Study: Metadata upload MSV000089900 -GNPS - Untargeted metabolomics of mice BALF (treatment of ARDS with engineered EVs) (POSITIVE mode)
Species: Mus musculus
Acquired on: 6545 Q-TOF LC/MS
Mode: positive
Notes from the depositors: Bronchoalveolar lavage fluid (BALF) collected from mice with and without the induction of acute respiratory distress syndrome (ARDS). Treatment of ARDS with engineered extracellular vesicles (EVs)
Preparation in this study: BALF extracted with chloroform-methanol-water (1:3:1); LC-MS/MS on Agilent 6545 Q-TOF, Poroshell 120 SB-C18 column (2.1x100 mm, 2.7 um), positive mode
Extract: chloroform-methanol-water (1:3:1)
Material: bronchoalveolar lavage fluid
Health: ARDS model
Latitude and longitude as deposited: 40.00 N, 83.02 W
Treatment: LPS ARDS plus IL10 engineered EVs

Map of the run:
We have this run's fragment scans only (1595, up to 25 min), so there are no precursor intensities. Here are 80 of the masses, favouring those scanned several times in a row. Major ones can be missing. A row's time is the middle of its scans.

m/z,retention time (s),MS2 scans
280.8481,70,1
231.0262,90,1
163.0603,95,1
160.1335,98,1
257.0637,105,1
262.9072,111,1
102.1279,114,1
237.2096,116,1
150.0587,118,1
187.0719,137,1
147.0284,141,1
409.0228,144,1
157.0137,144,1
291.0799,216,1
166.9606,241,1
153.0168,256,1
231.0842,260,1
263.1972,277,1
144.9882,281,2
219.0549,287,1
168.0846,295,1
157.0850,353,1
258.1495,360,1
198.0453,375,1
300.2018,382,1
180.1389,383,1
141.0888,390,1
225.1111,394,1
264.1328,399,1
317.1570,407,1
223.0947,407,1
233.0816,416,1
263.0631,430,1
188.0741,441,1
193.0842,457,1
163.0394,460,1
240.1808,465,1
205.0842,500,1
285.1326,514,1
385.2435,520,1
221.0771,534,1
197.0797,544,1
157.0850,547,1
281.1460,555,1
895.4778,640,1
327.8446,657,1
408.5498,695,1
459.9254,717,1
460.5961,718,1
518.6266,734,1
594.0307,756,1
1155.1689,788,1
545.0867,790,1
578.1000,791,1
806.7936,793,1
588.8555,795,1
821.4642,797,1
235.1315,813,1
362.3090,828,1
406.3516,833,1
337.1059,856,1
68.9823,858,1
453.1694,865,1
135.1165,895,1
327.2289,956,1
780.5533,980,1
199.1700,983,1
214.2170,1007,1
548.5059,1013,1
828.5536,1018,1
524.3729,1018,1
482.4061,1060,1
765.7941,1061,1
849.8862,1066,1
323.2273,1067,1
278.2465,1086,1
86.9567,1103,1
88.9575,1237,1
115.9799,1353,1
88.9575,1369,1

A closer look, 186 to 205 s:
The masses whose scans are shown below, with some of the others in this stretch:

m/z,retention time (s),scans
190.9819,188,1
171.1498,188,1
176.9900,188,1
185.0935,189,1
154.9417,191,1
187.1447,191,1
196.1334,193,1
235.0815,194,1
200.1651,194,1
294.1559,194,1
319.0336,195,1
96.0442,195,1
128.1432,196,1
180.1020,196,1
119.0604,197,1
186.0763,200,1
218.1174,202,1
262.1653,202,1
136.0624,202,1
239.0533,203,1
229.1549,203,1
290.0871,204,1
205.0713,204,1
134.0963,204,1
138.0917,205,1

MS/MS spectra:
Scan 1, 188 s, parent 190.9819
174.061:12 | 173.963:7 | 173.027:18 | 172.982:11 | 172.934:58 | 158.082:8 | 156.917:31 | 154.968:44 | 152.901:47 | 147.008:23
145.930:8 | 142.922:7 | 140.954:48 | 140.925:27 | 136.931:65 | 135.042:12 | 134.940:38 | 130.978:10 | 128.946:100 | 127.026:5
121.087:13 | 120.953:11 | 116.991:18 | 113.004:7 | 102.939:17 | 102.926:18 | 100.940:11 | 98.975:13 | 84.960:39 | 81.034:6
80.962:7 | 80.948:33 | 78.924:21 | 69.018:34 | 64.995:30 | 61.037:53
Formula: undetermined. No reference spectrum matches.

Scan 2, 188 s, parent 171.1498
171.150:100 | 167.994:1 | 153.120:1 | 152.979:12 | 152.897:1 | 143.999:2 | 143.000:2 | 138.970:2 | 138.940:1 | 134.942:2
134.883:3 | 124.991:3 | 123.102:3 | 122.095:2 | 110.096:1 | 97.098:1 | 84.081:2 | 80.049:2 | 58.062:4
Formula: undetermined. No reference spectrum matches.

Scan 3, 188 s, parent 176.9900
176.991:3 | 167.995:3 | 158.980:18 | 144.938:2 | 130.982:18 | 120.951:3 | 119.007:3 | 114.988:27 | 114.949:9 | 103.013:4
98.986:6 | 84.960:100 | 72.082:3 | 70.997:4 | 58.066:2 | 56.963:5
Likely inorganic or metal-containing ion.

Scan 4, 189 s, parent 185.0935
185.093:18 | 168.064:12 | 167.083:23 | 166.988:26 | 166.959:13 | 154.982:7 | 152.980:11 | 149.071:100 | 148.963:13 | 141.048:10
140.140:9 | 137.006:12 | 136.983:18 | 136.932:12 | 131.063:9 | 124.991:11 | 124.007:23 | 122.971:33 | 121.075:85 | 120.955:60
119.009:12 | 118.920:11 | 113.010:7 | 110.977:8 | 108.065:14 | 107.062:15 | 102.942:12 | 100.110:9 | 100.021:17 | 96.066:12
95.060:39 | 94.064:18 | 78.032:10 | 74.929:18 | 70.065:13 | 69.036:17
C8H13N2O3+; most likely C8H12N2O3 as [M+H]+. No structure assigned. Some main peaks are unassigned, so the spectrum may be mixed.

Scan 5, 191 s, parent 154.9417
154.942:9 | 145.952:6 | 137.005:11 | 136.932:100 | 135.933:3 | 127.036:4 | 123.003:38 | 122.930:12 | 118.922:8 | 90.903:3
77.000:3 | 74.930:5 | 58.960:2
Likely inorganic or metal-containing ion. This scan alone may not settle the call.

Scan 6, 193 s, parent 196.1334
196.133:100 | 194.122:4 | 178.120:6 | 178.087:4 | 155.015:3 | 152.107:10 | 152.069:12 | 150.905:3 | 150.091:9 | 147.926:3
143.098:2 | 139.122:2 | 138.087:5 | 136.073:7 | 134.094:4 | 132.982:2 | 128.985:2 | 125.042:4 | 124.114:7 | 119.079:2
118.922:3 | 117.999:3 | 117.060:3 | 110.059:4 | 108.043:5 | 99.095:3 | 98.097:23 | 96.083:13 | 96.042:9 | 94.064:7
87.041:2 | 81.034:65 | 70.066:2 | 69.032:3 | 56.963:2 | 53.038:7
The ion is C11H18NO2+.
Peaks:
196.133 = precursor
152.107 = C9H14NO+ (C2H4O lost)
150.091 = C9H12NO+ (C2H6O lost)
98.097 = C6H12N+ (C5H6O2 lost)
81.034 = C5H5O+ (C6H13NO lost)
53.038 = C4H5+ (C7H13NO2 lost)

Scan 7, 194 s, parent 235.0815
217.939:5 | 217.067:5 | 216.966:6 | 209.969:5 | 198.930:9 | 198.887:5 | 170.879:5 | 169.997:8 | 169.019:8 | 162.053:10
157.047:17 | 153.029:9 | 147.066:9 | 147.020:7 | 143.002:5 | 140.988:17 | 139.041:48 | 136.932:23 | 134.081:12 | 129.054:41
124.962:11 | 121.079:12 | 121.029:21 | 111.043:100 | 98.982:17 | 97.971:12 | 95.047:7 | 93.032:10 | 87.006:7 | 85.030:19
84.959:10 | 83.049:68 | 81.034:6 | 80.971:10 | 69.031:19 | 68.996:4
Best ion formula, uncertain: C9H15O7+. This spectrum alone may not be enough to confirm it.

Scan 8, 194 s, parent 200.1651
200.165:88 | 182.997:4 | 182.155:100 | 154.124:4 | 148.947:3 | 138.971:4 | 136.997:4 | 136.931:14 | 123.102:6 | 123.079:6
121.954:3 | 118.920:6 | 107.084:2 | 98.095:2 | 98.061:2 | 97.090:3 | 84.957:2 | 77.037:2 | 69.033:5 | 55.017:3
C11H22NO2+; most likely C11H21NO2 as [M+H]+. No structure assigned.
Peaks:
200.165 = precursor
182.155 = C11H20NO+ (H2O lost)
69.033 = C4H5O+ (C7H17NO lost)

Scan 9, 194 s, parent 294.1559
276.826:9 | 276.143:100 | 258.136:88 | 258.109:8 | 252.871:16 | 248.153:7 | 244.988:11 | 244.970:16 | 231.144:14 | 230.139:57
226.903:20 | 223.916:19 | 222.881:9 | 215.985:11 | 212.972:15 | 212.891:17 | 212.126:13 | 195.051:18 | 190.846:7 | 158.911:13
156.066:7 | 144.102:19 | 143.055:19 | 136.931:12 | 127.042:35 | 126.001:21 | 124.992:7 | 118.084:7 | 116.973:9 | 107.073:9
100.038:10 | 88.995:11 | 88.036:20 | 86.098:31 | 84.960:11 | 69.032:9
C12H24NO7+; most likely C12H23NO7 as [M+H]+. No structure assigned.

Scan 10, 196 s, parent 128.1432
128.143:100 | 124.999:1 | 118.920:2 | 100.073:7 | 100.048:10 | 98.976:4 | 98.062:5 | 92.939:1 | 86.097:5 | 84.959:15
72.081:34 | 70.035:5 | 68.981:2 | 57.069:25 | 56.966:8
C8H18N+; most likely C8H17N as [M+H]+. No structure assigned.
Peaks:
128.143 = precursor
86.097 = C5H12N+ (C3H6 lost)
72.081 = C4H10N+ (C4H8 lost)
57.069 = C4H9+ (C4H9N lost)

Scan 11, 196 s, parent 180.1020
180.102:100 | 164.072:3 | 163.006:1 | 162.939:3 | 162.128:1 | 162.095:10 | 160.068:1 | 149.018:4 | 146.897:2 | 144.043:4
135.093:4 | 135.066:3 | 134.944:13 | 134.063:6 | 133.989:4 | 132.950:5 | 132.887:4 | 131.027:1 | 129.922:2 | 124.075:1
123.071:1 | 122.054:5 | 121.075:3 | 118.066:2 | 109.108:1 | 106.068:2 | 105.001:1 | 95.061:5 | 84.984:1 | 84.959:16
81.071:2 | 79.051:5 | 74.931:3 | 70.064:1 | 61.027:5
C10H14NO2+; most likely C10H13NO2 as [M+H]+. No structure assigned.

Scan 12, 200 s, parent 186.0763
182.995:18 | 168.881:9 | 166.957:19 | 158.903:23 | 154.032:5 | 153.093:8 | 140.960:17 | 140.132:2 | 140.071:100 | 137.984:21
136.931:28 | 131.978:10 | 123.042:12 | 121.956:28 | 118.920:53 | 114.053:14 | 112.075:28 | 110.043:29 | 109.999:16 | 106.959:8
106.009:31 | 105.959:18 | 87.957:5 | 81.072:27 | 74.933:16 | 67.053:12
C8H12NO4+; most likely C8H11NO4 as [M+H]+. No structure assigned. Some main peaks are unassigned, so the spectrum may be mixed.

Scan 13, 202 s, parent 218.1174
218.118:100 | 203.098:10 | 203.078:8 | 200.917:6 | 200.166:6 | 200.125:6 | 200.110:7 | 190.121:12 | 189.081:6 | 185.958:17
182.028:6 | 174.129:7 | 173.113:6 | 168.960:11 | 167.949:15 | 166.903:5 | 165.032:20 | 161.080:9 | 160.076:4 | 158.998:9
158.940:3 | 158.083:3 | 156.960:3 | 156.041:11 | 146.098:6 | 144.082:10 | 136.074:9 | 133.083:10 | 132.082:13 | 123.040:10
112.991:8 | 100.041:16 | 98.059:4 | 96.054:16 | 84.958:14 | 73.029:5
Formula: undetermined. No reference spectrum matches.

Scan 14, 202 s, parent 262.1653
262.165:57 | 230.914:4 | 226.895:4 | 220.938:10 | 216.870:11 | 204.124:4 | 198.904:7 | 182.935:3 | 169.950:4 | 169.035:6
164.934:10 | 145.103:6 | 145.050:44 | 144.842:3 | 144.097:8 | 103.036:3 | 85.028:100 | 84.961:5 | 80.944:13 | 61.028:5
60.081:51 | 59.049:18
Level 3: CAR 5:0;O | C12H23NO5 | [M+H]+. Only the carbons, unsaturation and extra oxygens of the chain are known.
Peaks:
262.165 = precursor
145.050 = C6H9O4+ (C6H15NO lost)
85.028 = C4H5O2+ (C8H19NO3 lost)
61.028 = C2H5O2+
60.081 = C3H10N+
59.049 = C3H7O+

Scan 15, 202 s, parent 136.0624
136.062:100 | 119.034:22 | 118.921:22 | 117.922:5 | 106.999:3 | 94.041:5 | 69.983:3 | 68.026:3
The ion is C5H6N5+.

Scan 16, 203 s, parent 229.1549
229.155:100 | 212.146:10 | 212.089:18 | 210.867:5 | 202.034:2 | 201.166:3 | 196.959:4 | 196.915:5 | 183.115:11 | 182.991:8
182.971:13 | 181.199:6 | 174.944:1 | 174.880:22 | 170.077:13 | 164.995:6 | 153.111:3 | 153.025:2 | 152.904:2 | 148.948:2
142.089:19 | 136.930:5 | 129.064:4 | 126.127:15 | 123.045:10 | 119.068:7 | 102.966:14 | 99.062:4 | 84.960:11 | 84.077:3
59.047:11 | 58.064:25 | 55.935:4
Formula: undetermined. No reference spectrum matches.

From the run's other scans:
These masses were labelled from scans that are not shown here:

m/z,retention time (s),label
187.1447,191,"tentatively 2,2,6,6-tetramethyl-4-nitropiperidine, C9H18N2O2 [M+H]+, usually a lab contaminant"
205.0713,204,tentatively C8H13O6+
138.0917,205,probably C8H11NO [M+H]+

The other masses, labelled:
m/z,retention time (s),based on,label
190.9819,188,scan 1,not assigned
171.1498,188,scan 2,not assigned
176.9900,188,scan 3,probably an inorganic or metal-containing ion
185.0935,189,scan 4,probably C8H12N2O3 [M+H]+ (the spectrum may be mixed)
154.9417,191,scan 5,probably an inorganic or metal-containing ion
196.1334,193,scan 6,C11H18NO2+
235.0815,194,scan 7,tentatively C9H15O7+
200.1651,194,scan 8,probably C11H21NO2 [M+H]+
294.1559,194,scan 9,probably C12H23NO7 [M+H]+
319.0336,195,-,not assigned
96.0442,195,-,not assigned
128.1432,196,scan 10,probably C8H17N [M+H]+
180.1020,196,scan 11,probably C10H13NO2 [M+H]+
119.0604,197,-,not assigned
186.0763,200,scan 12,probably C8H11NO4 [M+H]+ (the spectrum may be mixed)
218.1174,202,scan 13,not assigned
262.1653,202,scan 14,"CAR 5:0;O, C12H23NO5 [M+H]+"
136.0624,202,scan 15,probably C5H6N5+
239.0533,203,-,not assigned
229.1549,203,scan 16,not assigned
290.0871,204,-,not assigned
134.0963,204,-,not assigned